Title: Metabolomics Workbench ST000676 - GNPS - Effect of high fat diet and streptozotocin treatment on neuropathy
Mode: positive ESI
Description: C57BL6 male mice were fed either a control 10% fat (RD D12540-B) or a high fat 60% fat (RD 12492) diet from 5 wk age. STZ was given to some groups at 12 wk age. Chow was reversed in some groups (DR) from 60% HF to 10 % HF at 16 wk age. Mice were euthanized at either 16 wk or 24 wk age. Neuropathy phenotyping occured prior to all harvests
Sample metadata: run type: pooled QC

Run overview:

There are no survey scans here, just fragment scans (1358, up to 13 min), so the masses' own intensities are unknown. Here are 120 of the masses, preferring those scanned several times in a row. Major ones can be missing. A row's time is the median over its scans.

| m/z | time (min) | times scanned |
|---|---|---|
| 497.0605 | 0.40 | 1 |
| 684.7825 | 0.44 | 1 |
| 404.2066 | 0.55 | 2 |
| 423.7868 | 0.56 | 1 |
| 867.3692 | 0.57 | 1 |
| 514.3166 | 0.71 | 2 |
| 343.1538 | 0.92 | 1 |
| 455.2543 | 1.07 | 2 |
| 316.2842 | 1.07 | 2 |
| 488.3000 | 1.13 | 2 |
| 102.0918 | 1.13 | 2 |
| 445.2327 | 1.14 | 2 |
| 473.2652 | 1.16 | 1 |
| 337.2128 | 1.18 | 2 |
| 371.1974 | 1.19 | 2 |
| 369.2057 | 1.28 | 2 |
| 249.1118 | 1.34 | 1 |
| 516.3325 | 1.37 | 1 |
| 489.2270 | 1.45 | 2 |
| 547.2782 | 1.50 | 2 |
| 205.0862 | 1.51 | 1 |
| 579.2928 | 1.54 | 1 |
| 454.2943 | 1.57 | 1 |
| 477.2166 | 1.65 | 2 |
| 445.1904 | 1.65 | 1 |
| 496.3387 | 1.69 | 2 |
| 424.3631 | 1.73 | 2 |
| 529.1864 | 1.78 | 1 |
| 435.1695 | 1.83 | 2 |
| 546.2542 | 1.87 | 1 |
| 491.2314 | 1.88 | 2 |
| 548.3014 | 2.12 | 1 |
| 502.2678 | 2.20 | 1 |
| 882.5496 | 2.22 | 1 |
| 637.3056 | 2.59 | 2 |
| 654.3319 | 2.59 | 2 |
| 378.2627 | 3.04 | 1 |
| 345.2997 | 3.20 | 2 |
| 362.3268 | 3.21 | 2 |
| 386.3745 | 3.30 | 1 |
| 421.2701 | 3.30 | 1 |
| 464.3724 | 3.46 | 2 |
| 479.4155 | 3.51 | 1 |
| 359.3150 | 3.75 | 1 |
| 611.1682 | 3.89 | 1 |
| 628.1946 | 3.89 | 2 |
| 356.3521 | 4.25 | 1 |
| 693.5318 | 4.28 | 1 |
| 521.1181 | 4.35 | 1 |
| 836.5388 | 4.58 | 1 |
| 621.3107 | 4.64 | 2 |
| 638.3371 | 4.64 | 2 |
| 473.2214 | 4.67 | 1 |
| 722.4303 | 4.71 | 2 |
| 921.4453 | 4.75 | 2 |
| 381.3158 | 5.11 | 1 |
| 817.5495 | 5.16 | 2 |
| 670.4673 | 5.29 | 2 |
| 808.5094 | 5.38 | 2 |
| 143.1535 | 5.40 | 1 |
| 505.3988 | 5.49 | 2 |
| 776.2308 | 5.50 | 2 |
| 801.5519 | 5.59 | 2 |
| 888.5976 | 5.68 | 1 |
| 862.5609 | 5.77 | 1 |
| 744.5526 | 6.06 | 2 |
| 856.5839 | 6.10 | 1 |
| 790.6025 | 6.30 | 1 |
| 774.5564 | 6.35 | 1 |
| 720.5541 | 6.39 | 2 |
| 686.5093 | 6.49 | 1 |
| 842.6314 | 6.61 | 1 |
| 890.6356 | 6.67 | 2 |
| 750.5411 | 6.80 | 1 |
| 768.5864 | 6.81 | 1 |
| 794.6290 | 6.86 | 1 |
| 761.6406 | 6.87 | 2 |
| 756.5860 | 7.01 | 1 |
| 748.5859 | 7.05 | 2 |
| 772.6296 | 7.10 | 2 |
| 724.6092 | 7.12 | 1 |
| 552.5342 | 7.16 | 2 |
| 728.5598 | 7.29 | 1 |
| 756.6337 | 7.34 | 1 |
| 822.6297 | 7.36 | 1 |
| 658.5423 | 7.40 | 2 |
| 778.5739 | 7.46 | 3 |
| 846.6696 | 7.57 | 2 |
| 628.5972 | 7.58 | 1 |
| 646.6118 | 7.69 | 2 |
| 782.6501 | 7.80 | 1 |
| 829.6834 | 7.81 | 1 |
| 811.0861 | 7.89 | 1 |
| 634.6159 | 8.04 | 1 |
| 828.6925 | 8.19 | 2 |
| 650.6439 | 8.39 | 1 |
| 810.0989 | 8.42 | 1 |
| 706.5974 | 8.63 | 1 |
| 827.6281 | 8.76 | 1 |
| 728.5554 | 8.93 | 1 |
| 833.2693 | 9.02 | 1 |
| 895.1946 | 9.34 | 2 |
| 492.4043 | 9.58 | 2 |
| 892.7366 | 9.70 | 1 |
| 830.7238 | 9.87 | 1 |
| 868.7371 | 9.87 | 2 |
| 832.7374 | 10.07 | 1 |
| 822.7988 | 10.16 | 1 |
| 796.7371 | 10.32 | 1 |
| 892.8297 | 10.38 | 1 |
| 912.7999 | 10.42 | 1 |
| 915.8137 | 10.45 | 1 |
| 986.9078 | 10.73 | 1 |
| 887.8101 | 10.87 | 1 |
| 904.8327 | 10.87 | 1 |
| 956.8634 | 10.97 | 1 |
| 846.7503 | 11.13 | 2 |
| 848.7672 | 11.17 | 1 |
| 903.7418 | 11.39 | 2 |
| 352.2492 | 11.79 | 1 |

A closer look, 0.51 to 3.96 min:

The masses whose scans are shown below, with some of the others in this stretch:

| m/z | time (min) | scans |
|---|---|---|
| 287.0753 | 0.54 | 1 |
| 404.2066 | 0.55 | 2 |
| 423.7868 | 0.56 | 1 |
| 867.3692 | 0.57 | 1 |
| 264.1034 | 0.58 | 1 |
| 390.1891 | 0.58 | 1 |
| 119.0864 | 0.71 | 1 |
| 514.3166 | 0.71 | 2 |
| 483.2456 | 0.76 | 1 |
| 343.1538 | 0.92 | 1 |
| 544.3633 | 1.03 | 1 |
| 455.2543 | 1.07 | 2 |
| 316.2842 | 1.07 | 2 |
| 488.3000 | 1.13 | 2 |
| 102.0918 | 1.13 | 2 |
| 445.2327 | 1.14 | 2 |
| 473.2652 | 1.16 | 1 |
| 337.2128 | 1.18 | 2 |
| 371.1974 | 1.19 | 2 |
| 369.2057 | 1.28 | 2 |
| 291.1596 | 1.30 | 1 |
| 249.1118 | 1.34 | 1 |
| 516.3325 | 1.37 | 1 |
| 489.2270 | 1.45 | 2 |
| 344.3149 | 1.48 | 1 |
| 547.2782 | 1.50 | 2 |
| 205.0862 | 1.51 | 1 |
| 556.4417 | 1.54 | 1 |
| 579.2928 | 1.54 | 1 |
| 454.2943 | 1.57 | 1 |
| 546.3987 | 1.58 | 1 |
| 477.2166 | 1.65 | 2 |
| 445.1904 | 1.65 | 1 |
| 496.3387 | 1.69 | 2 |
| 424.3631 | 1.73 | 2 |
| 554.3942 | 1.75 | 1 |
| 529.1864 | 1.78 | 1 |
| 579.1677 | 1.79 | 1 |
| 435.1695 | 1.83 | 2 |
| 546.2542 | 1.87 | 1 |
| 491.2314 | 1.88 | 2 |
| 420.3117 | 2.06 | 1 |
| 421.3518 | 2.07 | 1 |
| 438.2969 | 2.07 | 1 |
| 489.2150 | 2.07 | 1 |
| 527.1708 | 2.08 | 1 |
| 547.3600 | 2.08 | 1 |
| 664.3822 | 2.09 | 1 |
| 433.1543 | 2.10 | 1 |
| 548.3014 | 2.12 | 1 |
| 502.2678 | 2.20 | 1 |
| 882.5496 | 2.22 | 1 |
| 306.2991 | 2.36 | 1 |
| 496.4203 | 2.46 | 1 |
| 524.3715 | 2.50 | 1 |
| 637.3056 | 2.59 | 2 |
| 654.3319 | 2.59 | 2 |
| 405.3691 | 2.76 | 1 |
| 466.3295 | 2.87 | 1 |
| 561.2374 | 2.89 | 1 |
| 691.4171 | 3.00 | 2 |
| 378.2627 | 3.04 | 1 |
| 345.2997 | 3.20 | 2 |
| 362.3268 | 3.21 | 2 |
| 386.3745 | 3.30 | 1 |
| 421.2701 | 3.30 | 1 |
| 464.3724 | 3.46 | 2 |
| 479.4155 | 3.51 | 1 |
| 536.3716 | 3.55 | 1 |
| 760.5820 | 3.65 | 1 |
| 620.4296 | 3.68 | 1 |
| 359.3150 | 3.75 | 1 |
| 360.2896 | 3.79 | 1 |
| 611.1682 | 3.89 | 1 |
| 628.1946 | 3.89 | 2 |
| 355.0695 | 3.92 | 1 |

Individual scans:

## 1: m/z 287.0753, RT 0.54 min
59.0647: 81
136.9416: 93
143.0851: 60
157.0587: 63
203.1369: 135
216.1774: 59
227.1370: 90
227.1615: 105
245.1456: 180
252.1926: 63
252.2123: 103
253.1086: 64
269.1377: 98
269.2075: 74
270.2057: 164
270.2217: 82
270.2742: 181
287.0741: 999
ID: Unassigned.

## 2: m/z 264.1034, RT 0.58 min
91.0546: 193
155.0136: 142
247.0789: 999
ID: The ion is C14H18NO2S+.
Assigned peaks: 247.0789 C14H15O2S+ (NH3 lost); 91.0546 C7H7+

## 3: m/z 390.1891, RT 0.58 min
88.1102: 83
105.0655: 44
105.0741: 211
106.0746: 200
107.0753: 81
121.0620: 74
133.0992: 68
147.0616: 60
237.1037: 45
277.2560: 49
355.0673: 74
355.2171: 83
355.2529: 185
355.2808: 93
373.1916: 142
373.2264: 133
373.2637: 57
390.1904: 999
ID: By mass alone: 105.0655 C3H9N2O2+.

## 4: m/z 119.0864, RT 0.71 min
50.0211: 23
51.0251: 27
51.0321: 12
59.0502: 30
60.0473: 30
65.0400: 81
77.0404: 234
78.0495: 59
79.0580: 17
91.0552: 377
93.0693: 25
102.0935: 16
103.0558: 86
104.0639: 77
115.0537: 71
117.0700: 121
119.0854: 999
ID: Mass differences fit C2H4 to 91.0552, C3H6 to 77.0404. By mass alone: 117.0700 C9H9+, 93.0693 C7H9+, 91.0552 C7H7+.

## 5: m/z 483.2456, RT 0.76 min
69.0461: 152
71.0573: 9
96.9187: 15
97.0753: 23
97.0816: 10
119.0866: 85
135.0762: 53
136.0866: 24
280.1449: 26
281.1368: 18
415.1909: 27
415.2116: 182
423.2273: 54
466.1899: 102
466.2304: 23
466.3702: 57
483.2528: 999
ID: Mass differences fit C2H4O2 to 423.2273. By mass alone: 136.0866 C7H10N3+, 119.0866 C9H11+, 97.0753 C5H9N2+.

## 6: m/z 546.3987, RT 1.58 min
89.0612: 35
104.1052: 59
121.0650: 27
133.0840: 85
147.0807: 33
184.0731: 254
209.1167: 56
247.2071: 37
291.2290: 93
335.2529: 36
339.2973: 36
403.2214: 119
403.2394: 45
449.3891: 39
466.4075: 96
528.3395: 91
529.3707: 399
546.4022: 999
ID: Mass differences fit NH3 to 529.3707.

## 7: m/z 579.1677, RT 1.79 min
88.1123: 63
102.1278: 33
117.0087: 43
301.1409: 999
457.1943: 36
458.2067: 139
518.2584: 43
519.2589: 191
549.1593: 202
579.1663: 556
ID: Mass differences fit CH2O to 549.1593. By mass alone: 88.1123 C5H14N+.

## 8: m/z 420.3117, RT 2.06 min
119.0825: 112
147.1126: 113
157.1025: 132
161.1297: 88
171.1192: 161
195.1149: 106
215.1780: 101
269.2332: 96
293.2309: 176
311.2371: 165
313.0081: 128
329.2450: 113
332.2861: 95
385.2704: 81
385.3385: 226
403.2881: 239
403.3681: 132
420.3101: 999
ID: Ion formula probably C25H42NO4+.

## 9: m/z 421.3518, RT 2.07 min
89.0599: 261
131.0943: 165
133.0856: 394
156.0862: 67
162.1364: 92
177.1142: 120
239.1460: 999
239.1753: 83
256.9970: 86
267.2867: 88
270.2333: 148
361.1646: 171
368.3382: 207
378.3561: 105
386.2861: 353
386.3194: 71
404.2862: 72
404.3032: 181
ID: Ion formula probably C23H49O6+. A better scan would help confirm this.

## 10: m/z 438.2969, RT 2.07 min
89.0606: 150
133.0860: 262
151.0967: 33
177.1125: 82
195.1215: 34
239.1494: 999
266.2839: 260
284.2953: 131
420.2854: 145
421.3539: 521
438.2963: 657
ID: Ion formula probably C21H45NO6P+.

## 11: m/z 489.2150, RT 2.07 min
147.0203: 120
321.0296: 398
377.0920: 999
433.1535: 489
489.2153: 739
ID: Ion formula probably C23H39O7P2+. This ion alone may not settle the call.
Assigned peaks: 489.2153 C23H39O7P2+ precursor; 433.1535 C19H31O7P2+ (C4H8 lost); 377.0920 C15H23O7P2+; 321.0296 C11H15O7P2+; 147.0203 C5H8O3P+

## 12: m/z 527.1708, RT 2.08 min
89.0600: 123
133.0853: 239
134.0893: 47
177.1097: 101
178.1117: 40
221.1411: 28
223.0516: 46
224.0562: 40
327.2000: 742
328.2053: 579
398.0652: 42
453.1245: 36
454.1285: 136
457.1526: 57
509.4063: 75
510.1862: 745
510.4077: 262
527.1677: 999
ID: Ion formula probably C23H38KO7P2+. This ion alone may not settle the call.
Assigned peaks: 527.1677 C23H38KO7P2+ precursor; 328.2053 C21H28O3+•; 133.0853 C6H13O3+; 89.0600 C4H9O2+

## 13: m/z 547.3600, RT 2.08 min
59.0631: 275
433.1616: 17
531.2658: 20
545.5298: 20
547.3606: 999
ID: The ion is C27H56KO8+. This ion alone may not settle the call.

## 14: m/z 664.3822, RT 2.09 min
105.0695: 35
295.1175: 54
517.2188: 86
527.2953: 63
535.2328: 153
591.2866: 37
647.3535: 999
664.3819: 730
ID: Unknown.

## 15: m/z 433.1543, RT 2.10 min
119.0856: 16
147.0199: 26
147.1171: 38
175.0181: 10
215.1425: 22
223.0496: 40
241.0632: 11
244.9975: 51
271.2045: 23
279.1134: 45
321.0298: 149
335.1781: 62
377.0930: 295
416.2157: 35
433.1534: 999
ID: Mass differences fit C4H8 to 377.0930, H3PO4 to 335.1781. By mass alone: 147.1171 C11H15+, 119.0856 C9H11+.

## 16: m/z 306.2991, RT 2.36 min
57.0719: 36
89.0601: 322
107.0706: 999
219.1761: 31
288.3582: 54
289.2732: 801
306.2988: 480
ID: C17H40NO3+; most likely C17H36O3 as [M+NH4]+. No structure assigned.
Chance of each structure for C17H36O3 [M+NH4]+: 2-(2-tridecoxyethoxy)ethanol, CCCCCCCCCCCCCOCCOCCO: 0.44; 2-[2-(11-methyldodecoxy)ethoxy]ethanol, CC(C)CCCCCCCCCCOCCOCCO: 0.03; not listed: 0.53
Assigned peaks: 306.2988 C17H40NO3+ precursor; 289.2732 C17H37O3+ (NH3 lost); 107.0706 C4H11O3+

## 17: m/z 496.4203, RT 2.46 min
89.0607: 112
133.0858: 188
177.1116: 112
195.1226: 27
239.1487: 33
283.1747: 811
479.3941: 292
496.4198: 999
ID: C26H58NO7+; most likely C26H54O7 as [M+NH4]+. No structure assigned. Likely class: Organooxygen compounds.
Assigned peaks: 496.4198 C26H58NO7+ precursor; 479.3941 C26H55O7+ (NH3 lost); 283.1747 C12H27O7+; 239.1487 C10H23O6+

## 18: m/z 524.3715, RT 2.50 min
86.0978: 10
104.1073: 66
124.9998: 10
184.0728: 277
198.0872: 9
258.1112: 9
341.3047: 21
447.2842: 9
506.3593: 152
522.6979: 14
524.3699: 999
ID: Fragments are those of a lysophosphatidylcholine. Mass fits LPC 18:0, C26H54NO7P, as [M+H]+.
Assigned peaks: 524.3699 C26H55NO7P+ precursor; 506.3593 C26H53NO6P+ (H2O lost); 341.3047 C21H41O3+; 184.0728 C5H15NO4P+; 104.1073 C5H14NO+

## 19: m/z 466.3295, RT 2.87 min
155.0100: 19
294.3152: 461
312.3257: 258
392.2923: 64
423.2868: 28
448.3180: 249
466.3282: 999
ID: C23H49NO6P+; most likely C23H48NO6P as [M+H]+. No structure assigned.
Assigned peaks: 466.3282 C23H49NO6P+ precursor; 448.3180 C23H47NO5P+ (H2O lost); 423.2868 C21H44O6P+ (C2H5N lost); 392.2923 C20H43NO4P+ (C3H6O2 lost); 312.3257 C20H42NO+; 294.3152 C20H40N+; 155.0100 C3H8O5P+

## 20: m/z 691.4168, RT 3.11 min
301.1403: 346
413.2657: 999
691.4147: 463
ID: The ion is C40H60NaO8+.
Assigned peaks: 691.4147 C40H60NaO8+ precursor; 413.2657 C24H38NaO4+; 301.1403 C16H22NaO4+

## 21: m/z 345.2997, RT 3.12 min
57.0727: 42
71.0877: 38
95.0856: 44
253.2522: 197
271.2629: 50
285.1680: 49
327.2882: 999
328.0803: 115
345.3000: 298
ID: The ion is C20H41O4+.
Assigned peaks: 345.3000 C20H41O4+ precursor; 327.2882 C20H39O3+ (H2O lost); 271.2629 C17H35O2+ (C3H6O2 lost); 253.2522 C17H33O+ (C3H8O3 lost); 95.0856 C7H11+

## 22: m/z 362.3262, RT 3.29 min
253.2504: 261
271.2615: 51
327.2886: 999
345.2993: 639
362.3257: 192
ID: Likely the lipid MG 17:0 (C20H40O4, [M+NH4]+).
Assigned peaks: 362.3257 C20H44NO4+ precursor; 345.2993 C20H41O4+ (NH3 lost); 327.2886 C20H39O3+ (H2O + NH3 lost)

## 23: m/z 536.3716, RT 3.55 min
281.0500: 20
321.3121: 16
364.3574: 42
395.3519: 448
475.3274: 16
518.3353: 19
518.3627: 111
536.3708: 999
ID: [M+H]+ of LPE 22:1, C27H54NO7P (rule-based lipid annotation).
Assigned peaks: 536.3708 C27H55NO7P+ precursor; 518.3627 C27H53NO6P+ (H2O lost); 395.3519 C25H47O3+; 364.3574 C24H46NO+

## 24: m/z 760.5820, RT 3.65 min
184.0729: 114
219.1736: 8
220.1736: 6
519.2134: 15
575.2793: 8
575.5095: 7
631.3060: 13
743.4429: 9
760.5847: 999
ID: Level 3: PC 34:1 | C42H82NO8P | [M+H]+.
Assigned peaks: 760.5847 C42H83NO8P+ precursor; 219.1736 C15H23O+; 184.0729 C5H15NO4P+

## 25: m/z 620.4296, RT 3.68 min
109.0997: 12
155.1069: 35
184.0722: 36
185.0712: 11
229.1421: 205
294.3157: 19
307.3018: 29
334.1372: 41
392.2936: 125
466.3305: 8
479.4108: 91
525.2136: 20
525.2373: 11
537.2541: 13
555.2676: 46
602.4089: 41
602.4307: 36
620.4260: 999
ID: Precursor ion composition C32H63NO8P+; no structure assigned.
Assigned peaks: 620.4260 C32H63NO8P+ precursor; 479.4108 C30H55O4+; 392.2936 C20H43NO4P+; 294.3157 C20H40N+; 155.1069 C9H15O2+

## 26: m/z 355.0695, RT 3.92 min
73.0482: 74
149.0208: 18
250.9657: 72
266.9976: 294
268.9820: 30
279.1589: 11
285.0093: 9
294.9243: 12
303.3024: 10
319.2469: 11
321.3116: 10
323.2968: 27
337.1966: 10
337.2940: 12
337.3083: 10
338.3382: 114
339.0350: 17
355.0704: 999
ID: Reads as siloxane background ion.

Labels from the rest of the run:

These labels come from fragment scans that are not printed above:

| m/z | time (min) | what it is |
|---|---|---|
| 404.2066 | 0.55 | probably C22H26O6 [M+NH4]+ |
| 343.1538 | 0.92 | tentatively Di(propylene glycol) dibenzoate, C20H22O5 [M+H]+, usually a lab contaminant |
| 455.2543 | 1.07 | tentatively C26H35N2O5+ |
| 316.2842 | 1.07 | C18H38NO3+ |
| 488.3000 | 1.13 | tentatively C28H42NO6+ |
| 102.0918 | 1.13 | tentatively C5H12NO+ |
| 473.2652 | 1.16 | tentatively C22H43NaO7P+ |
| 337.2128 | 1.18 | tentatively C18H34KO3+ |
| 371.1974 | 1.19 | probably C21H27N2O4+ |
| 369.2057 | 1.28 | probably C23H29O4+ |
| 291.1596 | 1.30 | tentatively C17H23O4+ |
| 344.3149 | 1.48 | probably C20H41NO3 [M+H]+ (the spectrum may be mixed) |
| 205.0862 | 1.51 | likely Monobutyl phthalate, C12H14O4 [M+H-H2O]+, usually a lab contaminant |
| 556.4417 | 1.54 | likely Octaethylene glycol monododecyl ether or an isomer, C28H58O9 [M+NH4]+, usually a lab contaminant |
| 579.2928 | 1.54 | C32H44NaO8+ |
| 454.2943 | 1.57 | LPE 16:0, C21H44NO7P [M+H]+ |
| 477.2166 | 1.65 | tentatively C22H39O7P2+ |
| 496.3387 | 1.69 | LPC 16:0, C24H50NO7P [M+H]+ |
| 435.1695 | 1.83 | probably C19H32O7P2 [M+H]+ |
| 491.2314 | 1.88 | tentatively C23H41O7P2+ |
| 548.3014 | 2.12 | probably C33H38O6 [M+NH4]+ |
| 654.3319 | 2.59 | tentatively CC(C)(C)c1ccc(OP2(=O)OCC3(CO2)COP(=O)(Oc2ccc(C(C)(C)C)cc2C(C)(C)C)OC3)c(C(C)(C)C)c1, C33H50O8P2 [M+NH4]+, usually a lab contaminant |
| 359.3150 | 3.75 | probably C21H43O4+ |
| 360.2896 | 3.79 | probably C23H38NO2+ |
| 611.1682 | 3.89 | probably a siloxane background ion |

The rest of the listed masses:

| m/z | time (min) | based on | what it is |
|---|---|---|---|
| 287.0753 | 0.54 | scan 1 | unknown |
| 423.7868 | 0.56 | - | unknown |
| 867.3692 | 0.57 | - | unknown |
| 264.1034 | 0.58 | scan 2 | C14H18NO2S+ |
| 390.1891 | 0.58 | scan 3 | unknown |
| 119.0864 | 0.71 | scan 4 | unknown |
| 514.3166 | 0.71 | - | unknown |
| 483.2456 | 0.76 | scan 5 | unknown |
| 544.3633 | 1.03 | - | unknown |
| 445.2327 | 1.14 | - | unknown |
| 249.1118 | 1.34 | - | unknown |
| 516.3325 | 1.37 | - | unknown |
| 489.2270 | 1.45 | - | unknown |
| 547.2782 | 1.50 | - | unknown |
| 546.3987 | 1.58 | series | probably a PEG-type polymer or detergent, in a series 44.026 Da apart in neutral mass |
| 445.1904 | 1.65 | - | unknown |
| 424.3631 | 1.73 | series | probably a PEG-type polymer or detergent, in a series 44.026 Da apart in neutral mass |
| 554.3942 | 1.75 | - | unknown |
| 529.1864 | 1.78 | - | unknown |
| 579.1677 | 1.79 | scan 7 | unknown |
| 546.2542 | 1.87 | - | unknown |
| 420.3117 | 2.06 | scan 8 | tentatively C25H42NO4+ |
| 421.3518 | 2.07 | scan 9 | tentatively C23H49O6+ |
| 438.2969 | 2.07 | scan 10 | tentatively C21H45NO6P+ |
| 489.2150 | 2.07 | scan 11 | tentatively C23H39O7P2+ |
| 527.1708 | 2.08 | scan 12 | tentatively C23H38KO7P2+ |
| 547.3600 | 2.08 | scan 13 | probably C27H56KO8+ |
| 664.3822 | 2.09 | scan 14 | unknown |
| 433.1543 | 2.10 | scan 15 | unknown |
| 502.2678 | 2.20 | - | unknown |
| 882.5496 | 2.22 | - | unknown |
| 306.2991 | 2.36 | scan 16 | probably C17H36O3 [M+NH4]+ |
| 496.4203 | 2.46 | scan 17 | probably C26H54O7 [M+NH4]+ |
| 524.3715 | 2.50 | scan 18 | LPC 18:0, C26H54NO7P [M+H]+ |
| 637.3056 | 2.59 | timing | probably [M+H]+ of the molecule that gives 654.3319 (C33H50O8P2), usually a lab contaminant |
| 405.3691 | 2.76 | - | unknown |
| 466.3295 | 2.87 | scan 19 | probably C23H48NO6P [M+H]+ |
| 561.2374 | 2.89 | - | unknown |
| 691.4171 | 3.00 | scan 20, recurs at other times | C40H60NaO8+ (perhaps background, or a peak's tail) |
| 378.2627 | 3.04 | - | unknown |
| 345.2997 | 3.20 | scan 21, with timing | probably [M+H]+ of the molecule that gives 362.3268 (likely MG 17:0) |
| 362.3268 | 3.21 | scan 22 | likely MG 17:0, C20H40O4 [M+NH4]+ |
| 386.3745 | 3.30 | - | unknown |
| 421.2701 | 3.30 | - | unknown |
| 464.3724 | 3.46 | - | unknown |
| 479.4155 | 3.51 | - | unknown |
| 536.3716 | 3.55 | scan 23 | LPE 22:1, C27H54NO7P [M+H]+ |
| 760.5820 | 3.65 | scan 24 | PC 34:1, C42H82NO8P [M+H]+ |
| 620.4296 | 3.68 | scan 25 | C32H63NO8P+ |
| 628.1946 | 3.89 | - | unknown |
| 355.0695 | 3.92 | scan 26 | probably a siloxane background ion |

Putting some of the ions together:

- At 2.59 min, 2 masses probably come from one molecule, tentatively CC(C)(C)c1ccc(OP2(=O)OCC3(CO2)COP(=O)(Oc2ccc(C(C)(C)C)cc2C(C)(C)C)OC3)c(C(C)(C)C)c1 (C33H50O8P2), usually a lab contaminant: 654.3319 [M+NH4]+ and 637.3056 [M+H]+.
- At 3.21 min, 2 masses probably come from one molecule, likely MG 17:0 (C20H40O4): 362.3268 [M+NH4]+ and 345.2997 [M+H]+.